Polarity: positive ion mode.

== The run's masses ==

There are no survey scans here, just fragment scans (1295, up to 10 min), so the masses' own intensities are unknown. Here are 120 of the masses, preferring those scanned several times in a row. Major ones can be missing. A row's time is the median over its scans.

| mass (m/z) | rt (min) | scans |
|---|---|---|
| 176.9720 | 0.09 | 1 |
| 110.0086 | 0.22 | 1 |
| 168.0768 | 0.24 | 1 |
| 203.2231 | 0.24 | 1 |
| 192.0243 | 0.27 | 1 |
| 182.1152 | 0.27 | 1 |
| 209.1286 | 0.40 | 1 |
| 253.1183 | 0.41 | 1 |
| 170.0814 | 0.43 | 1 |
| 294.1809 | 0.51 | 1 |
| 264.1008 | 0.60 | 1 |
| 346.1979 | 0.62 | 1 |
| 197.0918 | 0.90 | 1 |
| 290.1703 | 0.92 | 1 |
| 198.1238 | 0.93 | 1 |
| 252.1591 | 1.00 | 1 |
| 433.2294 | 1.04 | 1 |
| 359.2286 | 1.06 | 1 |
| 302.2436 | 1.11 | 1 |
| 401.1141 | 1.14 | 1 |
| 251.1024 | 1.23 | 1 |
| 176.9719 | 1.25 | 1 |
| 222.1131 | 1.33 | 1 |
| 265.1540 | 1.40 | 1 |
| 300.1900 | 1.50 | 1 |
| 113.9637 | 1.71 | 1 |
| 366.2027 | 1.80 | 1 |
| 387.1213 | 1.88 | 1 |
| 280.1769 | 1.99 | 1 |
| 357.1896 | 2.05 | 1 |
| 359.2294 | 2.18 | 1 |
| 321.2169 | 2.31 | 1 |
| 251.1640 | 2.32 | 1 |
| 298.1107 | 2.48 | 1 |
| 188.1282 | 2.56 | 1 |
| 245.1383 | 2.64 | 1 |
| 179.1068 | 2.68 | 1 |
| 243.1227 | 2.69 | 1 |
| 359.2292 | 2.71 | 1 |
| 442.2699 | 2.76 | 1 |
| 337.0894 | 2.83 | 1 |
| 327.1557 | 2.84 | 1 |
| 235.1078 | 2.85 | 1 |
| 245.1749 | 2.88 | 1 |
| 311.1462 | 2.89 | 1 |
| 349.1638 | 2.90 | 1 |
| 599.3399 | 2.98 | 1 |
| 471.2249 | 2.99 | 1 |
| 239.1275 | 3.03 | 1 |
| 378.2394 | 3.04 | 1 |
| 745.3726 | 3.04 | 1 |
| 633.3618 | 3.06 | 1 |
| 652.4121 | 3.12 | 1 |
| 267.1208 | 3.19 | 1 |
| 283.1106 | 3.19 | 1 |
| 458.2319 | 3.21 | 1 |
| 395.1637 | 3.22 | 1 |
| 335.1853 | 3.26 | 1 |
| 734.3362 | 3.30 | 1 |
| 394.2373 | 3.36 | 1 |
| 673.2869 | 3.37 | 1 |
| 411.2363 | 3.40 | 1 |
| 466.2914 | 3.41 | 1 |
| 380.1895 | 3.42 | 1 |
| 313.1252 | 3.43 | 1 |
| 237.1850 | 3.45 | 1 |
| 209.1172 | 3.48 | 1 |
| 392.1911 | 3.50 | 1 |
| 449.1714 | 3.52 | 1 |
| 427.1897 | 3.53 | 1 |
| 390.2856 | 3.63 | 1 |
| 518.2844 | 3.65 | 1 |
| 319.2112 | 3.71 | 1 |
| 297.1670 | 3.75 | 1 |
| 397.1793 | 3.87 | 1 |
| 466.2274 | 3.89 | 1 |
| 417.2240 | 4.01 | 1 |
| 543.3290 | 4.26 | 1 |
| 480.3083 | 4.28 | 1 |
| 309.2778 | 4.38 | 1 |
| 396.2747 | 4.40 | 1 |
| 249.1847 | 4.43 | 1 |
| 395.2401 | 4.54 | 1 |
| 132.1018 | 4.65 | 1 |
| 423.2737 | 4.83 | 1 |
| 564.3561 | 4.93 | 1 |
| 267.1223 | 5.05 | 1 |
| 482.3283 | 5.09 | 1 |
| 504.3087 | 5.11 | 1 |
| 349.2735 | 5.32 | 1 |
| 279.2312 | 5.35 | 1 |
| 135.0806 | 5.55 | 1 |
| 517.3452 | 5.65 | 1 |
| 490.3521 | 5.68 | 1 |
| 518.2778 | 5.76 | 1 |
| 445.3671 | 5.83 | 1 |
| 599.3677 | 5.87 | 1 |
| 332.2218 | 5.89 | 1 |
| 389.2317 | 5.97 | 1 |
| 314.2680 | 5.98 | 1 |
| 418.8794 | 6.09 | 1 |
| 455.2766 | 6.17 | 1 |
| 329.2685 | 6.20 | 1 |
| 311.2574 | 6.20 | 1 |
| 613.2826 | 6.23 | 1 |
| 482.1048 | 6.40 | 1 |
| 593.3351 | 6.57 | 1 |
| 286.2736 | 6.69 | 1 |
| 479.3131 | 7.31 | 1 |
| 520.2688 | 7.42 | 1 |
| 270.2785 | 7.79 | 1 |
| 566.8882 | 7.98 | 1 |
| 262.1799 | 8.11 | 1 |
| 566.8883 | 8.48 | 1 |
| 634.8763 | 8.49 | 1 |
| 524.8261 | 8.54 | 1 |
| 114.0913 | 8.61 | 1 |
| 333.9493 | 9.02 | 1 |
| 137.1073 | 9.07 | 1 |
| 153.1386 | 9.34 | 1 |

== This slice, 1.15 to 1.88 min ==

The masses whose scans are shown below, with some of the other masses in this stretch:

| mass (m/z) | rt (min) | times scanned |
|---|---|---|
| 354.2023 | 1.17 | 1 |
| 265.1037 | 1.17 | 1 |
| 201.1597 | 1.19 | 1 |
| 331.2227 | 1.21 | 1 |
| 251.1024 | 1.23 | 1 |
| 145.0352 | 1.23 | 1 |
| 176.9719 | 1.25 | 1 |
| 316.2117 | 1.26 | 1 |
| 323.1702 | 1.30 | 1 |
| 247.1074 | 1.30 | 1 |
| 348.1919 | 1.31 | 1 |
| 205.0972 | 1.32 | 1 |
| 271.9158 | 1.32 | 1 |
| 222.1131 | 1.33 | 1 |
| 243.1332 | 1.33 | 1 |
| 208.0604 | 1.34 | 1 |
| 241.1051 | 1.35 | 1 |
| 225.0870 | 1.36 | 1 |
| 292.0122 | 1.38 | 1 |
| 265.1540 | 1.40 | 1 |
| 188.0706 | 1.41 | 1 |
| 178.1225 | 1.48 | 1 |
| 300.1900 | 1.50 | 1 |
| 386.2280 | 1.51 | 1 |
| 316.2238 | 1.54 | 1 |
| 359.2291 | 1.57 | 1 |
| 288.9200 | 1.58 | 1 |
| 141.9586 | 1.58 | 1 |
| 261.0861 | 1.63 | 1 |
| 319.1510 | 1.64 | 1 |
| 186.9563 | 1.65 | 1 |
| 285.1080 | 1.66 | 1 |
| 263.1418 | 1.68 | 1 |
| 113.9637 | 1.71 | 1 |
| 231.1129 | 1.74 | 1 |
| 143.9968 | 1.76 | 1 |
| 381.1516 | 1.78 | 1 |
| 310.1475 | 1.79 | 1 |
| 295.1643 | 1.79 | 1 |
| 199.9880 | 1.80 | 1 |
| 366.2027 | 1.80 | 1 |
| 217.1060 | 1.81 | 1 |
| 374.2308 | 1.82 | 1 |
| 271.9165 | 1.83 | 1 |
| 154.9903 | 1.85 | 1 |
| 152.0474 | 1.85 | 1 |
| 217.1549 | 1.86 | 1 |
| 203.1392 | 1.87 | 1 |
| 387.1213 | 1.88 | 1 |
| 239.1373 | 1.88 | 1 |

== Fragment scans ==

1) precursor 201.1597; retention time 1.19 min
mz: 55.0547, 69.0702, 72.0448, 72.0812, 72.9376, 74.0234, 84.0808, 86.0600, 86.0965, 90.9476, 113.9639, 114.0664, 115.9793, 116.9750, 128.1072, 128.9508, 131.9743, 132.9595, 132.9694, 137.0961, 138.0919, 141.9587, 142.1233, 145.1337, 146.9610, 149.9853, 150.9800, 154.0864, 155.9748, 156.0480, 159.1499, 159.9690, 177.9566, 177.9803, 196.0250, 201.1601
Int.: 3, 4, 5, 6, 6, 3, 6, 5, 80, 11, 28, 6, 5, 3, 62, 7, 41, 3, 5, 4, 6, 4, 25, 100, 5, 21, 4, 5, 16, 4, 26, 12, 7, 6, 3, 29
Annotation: Tentatively CCC(=O)NCCCCCNC(C)=O or a related isomer (C10H20N2O2, [M+H]+). This structure is predicted, not taken from a compound database. Class: Carboxylic acids and derivatives.
Annotated peaks:
- 201.1601: C10H21N2O2+ precursor
- 159.1499: C8H19N2O+ loss of C2H2O
- 145.1337: C7H17N2O+ loss of C3H4O
- 142.1233: C8H16NO+ loss of C2H5NO
- 138.0919: C8H12NO+
- 137.0961: C9H13O+
- 128.1072: C7H14NO+ loss of C3H7NO
- 86.0965: C5H12N+
- 86.0600: C4H8NO+
- 84.0808: C5H10N+
- 72.0812: C4H10N+
- 72.0448: C3H6NO+
- 69.0702: C5H9+

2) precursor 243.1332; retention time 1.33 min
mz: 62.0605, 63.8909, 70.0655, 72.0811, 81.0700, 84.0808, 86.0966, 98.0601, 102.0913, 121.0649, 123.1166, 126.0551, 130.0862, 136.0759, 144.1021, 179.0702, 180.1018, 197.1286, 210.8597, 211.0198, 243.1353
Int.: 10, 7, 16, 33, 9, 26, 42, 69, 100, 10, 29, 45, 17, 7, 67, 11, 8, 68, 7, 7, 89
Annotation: Mass differences fit CH2O2 to 197.1286. Formula candidates: C11H19N2O4+, score 0.87. The first would be C11H18N2O4 as [M+H]+. If C11H19N2O4+: peaks explained: 197.1286 C10H17N2O2+, 180.1018 C10H14NO2+, 179.0702 C10H11O3+, 144.1021 C7H14NO2+, 136.0759 C8H10NO+, 130.0862 C6H12NO2+, 126.0551 C6H8NO2+, 123.1166 C9H15+, 121.0649 C8H9O+, 102.0913 C5H12NO+, 98.0601 C5H8NO+, 86.0966 C5H12N+, 84.0808 C5H10N+, 81.0700 C6H9+, 72.0811 C4H10N+, 70.0655 C4H8N+, 62.0605 C2H8NO+. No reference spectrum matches.

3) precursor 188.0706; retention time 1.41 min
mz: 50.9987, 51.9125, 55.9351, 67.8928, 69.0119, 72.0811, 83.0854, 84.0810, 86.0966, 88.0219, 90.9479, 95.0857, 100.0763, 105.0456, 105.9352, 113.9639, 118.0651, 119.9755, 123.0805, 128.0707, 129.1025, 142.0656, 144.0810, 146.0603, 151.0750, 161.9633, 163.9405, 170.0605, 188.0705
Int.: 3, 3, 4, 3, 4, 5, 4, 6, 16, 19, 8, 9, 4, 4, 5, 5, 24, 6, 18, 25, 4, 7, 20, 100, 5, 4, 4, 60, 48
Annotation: The ion is C11H10NO2+.
Annotated peaks:
- 188.0705: C11H10NO2+ precursor
- 170.0605: C11H8NO+ loss of H2O
- 146.0603: C9H8NO+ loss of C2H2O
- 144.0810: C10H10N+ loss of CO2
- 142.0656: C10H8N+ loss of CH2O2
- 118.0651: C8H8N+ loss of C3H2O2

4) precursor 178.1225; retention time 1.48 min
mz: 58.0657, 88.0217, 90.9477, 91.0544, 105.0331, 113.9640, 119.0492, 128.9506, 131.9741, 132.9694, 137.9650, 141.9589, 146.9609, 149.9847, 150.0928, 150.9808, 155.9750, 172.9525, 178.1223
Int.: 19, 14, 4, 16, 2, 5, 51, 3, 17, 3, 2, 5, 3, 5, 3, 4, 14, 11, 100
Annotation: The ion is C11H16NO+.
Annotated peaks:
- 178.1223: C11H16NO+ precursor
- 119.0492: C8H7O+ loss of C3H9N
- 105.0331: C7H5O+ loss of C4H11N
- 91.0544: C7H7+ loss of C4H9NO
- 58.0657: C3H8N+

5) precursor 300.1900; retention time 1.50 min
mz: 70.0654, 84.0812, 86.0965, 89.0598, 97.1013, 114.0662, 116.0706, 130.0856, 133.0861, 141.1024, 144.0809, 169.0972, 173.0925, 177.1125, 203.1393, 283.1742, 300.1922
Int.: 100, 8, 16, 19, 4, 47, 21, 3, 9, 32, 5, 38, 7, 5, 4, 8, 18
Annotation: Ion C14H26N3O4+, likely [M+H]+ of C14H25N3O4; structure open. Class: Carboxylic acids and derivatives.
Chance of each structure for C14H25N3O4 [M+H]+:
- Ala-Ile-Pro, CCC(C)C(NC(=O)C(C)N)C(=O)N1CCCC1C(=O)O 0.20
- Ala-Leu-Pro, CC(C)CC(NC(=O)C(C)N)C(=O)N1CCCC1C(=O)O 0.07
- something else 0.73
Annotated peaks:
- 300.1922: C14H26N3O4+ precursor
- 203.1393: C9H19N2O3+ loss of C5H7NO
- 173.0925: C7H13N2O3+
- 169.0972: C8H13N2O2+
- 144.0809: C10H10N+
- 141.1024: C7H13N2O+
- 116.0706: C5H10NO2+
- 114.0662: C4H8N3O+
- 97.1013: C7H13+
- 86.0965: C5H12N+
- 84.0812: C5H10N+
- 70.0654: C4H8N+

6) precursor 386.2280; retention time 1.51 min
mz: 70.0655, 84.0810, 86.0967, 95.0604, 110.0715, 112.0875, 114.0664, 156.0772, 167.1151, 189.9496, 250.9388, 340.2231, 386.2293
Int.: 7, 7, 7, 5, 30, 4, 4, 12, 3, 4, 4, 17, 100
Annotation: Ion formula probably C18H32N3O6+. Class: Carboxylic acids and derivatives.
Annotated peaks:
- 386.2293: C18H32N3O6+ precursor
- 340.2231: C17H30N3O4+ loss of CH2O2
- 156.0772: C6H10N3O2+
- 114.0664: C4H8N3O+
- 112.0875: C5H10N3+
- 110.0715: C5H8N3+
- 95.0604: C5H7N2+
- 86.0967: C5H12N+
- 84.0810: C5H10N+
- 70.0655: C4H8N+

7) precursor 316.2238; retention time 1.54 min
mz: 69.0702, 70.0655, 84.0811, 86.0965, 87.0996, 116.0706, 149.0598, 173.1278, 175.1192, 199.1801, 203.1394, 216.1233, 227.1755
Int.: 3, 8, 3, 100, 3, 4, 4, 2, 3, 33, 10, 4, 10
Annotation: Ion C15H30N3O4+, likely [M+H]+ of C15H29N3O4; structure open. Class: Polypeptides.
Chance of each structure for C15H29N3O4 [M+H]+:
- Ile-Ile-Ala, CCC(C)C(N)C(=O)NC(C(=O)NC(C)C(=O)O)C(C)CC 0.09
- Leu-Leu-Ala, CC(C)CC(N)C(=O)NC(CC(C)C)C(=O)NC(C)C(=O)O 0.06
- Ile-Leu-Ala, CCC(C)C(N)C(=O)NC(CC(C)C)C(=O)NC(C)C(=O)O 0.06
- Leu-Ile-Ala, CCC(C)C(NC(=O)C(N)CC(C)C)C(=O)NC(C)C(=O)O 0.05
- something else 0.74
Annotated peaks:
- 227.1755: C12H23N2O2+ loss of C3H7NO2
- 203.1394: C9H19N2O3+
- 199.1801: C11H23N2O+
- 86.0965: C5H12N+
- 70.0655: C4H8N+

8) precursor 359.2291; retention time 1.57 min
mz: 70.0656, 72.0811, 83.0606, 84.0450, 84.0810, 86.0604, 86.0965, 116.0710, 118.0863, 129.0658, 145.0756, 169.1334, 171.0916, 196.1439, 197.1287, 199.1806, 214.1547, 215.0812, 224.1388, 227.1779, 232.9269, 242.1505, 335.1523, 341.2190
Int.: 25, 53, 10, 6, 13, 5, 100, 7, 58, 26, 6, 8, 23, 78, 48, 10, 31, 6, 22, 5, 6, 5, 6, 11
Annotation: Ion C16H31N4O5+, likely [M+H]+ of C16H30N4O5; structure open.
Chance of each structure for C16H30N4O5 [M+H]+:
- Gln-Leu-Val, CC(C)CC(NC(=O)C(N)CCC(N)=O)C(=O)NC(C(=O)O)C(C)C 0.12
- Gln-Ile-Val, CCC(C)C(NC(=O)C(N)CCC(N)=O)C(=O)NC(C(=O)O)C(C)C 0.08
- something else 0.80
Annotated peaks:
- 341.2190: C16H29N4O4+ loss of H2O
- 242.1505: C11H20N3O3+
- 224.1388: C11H18N3O2+
- 214.1547: C10H20N3O2+
- 199.1806: C11H23N2O+
- 197.1287: C10H17N2O2+
- 196.1439: C10H18N3O+
- 171.0916: C11H11N2+
- 169.1334: C9H17N2O+
- 145.0756: C9H9N2+
- 129.0658: C5H9N2O2+
- 118.0863: C5H12NO2+
- 116.0710: C5H10NO2+
- 86.0965: C5H12N+
- 86.0604: C4H8NO+
- 84.0810: C5H10N+
- 84.0450: C4H6NO+
- 83.0606: C4H7N2+
- 72.0811: C4H10N+
- 70.0656: C4H8N+

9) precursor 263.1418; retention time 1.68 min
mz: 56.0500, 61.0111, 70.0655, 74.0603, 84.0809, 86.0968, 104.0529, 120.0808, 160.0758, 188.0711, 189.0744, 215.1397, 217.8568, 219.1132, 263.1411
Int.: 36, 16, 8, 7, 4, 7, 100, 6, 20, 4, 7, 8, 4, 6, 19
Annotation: Ion C11H23N2O3S+, likely [M+H]+ of C11H22N2O3S; structure open. Class: Carboxylic acids and derivatives.
Annotated peaks:
- 263.1411: C11H23N2O3S+ precursor
- 215.1397: C10H19N2O3+ loss of CH4S
- 120.0808: C8H10N+
- 104.0529: C4H10NS+
- 86.0968: C5H12N+
- 84.0809: C5H10N+
- 74.0603: C3H8NO+
- 70.0655: C4H8N+
- 61.0111: C2H5S+
- 56.0500: C3H6N+

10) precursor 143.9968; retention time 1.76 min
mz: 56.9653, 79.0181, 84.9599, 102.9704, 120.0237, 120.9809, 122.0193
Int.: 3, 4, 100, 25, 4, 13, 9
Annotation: Reads as inorganic or metal-containing ion.

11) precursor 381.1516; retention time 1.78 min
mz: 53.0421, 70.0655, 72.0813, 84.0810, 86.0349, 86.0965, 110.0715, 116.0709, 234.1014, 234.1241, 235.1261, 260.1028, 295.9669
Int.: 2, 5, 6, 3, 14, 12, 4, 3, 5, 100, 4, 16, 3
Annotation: Small ions: 86.0965 C5H12N+, 72.0813 C4H10N+, 70.0655 C4H8N+. Formula: undetermined. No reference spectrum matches.

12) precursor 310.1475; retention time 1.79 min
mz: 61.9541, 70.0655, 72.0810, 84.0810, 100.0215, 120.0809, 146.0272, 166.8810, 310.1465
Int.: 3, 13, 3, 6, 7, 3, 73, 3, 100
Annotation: Ion formula probably C16H24NO3S+. This scan alone may not settle the call.
Chance of each structure for C16H23NO3S [M+H]+:
- CCC(C)(C)c1ccc(OCC2NC(C(=O)O)CS2)cc1 0.15
- Cc1ccc(C(C)(C)C)c(OCC2NC(C(=O)O)CS2)c1 0.03
- something else 0.82
Annotated peaks:
- 310.1465: C16H24NO3S+ precursor
- 146.0272: C5H8NO2S+
- 120.0809: C8H10N+
- 100.0215: C4H6NS+
- 84.0810: C5H10N+
- 70.0655: C4H8N+

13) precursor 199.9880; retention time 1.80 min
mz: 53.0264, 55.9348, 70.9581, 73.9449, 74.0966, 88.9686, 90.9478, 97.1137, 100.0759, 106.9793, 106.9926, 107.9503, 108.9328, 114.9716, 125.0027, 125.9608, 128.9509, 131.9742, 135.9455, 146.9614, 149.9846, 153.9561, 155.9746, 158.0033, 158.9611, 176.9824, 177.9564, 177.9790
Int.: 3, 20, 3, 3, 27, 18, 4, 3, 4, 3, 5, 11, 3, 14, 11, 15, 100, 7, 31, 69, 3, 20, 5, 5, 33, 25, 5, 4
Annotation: Reads as inorganic or metal-containing ion.

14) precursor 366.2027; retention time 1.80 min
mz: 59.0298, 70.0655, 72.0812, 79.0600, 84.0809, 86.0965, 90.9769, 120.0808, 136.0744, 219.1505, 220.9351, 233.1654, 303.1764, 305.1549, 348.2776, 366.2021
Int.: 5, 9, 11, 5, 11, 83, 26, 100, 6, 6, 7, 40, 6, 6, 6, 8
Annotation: Tentatively Phe-Leu-Ser, CC(C)CC(NC(=O)C(N)Cc1ccccc1)C(=O)NC(CO)C(=O)O or a related isomer (C18H27N3O5, [M+H]+). Class: Polypeptides.
Chance of each structure for C18H27N3O5 [M+H]+:
- Phe-Ile-Ser, CCC(C)C(NC(=O)C(N)Cc1ccccc1)C(=O)NC(CO)C(=O)O 0.17
- Phe-Leu-Ser, CC(C)CC(NC(=O)C(N)Cc1ccccc1)C(=O)NC(CO)C(=O)O 0.17
- Leu-Phe-Ser, CC(C)CC(N)C(=O)NC(Cc1ccccc1)C(=O)NC(CO)C(=O)O 0.03
- something else 0.63
Annotated peaks:
- 366.2021: C18H28N3O5+ precursor
- 233.1654: C14H21N2O+
- 120.0808: C8H10N+
- 86.0965: C5H12N+
- 84.0809: C5H10N+
- 72.0812: C4H10N+
- 70.0655: C4H8N+

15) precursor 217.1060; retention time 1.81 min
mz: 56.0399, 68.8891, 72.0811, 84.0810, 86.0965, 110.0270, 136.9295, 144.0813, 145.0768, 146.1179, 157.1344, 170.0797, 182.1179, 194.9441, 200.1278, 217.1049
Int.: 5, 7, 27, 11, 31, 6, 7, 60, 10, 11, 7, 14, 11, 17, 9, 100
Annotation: Ion formula probably C9H14N4NaO+. This scan alone may not settle the call.

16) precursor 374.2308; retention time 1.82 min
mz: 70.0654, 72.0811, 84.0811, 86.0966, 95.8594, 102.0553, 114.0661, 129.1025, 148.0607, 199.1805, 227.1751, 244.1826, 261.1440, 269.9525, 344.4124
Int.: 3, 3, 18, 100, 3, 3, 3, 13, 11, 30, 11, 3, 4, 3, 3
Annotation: Tentatively Ile-Ile-Glu, CCC(C)C(N)C(=O)NC(C(=O)NC(CCC(=O)O)C(=O)O)C(C)CC or a related isomer (C17H31N3O6, [M+H]+).
Chance of each structure for C17H31N3O6 [M+H]+:
- Ile-Ile-Glu, CCC(C)C(N)C(=O)NC(C(=O)NC(CCC(=O)O)C(=O)O)C(C)CC 0.17
- Leu-Leu-Glu, CC(C)CC(N)C(=O)NC(CC(C)C)C(=O)NC(CCC(=O)O)C(=O)O 0.10
- Ile-Leu-Glu, CCC(C)C(N)C(=O)NC(CC(C)C)C(=O)NC(CCC(=O)O)C(=O)O 0.07
- Leu-Ile-Glu, CCC(C)C(NC(=O)C(N)CC(C)C)C(=O)NC(CCC(=O)O)C(=O)O 0.05
- something else 0.61
Annotated peaks:
- 261.1440: C11H21N2O5+
- 227.1751: C12H23N2O2+
- 199.1805: C11H23N2O+
- 148.0607: C5H10NO4+
- 129.1025: C6H13N2O+
- 86.0966: C5H12N+
- 84.0811: C5H10N+

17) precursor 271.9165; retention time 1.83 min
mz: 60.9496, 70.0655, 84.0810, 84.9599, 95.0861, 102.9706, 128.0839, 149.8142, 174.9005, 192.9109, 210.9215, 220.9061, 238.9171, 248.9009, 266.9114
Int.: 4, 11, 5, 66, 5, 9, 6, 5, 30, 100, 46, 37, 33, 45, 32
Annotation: Reads as inorganic or metal-containing ion.

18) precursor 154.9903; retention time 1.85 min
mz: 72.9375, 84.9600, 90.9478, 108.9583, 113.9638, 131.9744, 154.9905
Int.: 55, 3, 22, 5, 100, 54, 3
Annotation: Reads as inorganic or metal-containing ion.

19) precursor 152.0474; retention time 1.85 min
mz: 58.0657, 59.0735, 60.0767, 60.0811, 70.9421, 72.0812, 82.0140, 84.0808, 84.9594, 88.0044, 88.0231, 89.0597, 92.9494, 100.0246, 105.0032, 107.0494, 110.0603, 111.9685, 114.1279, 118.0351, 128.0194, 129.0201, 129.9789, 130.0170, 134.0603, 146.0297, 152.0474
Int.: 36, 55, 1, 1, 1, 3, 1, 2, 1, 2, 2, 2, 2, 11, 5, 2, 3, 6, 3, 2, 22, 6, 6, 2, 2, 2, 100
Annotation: Small ions: 72.0812 C4H10N+, 58.0657 C3H8N+. Formula: undetermined. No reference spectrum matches.

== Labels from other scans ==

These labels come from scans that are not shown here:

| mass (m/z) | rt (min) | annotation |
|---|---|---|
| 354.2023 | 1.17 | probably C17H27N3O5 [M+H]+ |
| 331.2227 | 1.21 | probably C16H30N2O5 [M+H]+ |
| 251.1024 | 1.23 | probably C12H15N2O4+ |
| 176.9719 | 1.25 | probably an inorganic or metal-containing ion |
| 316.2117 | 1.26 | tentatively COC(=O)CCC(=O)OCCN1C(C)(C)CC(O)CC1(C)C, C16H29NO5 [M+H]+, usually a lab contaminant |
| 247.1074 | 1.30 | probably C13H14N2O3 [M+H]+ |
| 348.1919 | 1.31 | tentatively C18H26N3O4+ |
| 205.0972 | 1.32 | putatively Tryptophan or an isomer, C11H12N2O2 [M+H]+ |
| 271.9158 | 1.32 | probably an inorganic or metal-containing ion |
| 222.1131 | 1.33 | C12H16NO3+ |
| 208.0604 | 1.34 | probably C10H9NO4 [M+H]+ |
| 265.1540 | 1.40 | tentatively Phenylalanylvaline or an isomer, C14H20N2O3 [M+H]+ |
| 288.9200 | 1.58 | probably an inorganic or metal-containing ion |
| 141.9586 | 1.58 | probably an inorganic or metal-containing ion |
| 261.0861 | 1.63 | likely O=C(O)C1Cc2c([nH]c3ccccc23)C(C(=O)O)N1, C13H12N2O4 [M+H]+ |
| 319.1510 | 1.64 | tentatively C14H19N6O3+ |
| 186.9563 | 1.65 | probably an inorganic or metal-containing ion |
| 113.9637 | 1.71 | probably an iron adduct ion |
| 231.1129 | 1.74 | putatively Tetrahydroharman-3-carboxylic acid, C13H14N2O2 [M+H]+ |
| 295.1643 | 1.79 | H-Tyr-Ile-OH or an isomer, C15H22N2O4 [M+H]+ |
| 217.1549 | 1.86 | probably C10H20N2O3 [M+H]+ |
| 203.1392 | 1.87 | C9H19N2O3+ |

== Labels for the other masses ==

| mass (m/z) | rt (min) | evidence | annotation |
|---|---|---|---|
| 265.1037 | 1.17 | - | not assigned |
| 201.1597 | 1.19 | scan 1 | tentatively CCC(=O)NCCCCCNC(C)=O or an isomer, C10H20N2O2 [M+H]+ |
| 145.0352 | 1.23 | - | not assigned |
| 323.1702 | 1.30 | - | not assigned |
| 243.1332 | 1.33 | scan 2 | not assigned |
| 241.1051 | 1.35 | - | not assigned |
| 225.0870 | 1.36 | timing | probably [M+NH4]+ of the molecule that gives 208.0604 (C10H9NO4) |
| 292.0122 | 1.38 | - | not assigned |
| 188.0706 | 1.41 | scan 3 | C11H10NO2+ |
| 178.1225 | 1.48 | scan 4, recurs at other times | C11H16NO+ (perhaps background, or a peak's tail) |
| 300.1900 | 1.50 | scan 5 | probably C14H25N3O4 [M+H]+ |
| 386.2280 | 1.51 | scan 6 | tentatively C18H32N3O6+ |
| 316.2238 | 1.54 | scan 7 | probably C15H29N3O4 [M+H]+ |
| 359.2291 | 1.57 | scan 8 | probably C16H30N4O5 [M+H]+ |
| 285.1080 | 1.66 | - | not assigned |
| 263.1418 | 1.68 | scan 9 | probably C11H22N2O3S [M+H]+ |
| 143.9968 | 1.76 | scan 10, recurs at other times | probably an inorganic or metal-containing ion (perhaps background, or a peak's tail) |
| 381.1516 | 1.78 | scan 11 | not assigned |
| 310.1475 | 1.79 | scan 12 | tentatively C16H24NO3S+ |
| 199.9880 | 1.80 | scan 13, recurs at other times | probably an inorganic or metal-containing ion (perhaps background, or a peak's tail) |
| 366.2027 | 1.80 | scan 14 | tentatively Phe-Leu-Ser or an isomer, C18H27N3O5 [M+H]+ |
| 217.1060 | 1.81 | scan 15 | tentatively C9H14N4NaO+ |
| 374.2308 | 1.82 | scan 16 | tentatively Ile-Ile-Glu or an isomer, C17H31N3O6 [M+H]+ |
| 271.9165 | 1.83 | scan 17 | probably an inorganic or metal-containing ion |
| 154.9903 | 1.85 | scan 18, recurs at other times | probably an inorganic or metal-containing ion (perhaps background, or a peak's tail) |
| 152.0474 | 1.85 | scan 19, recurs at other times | not assigned (perhaps background, or a peak's tail) |
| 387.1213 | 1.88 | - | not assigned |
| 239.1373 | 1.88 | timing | probably [M+Na]+ of the molecule that gives 217.1549 (C10H20N2O3) |

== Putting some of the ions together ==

- At 1.34 min, 2 masses probably come from one molecule, C10H9NO4: 208.0604 [M+H]+ and 225.0870 [M+NH4]+.
- At 1.86 min, 2 masses probably come from one molecule, C10H20N2O3: 217.1549 [M+H]+ and 239.1373 [M+Na]+.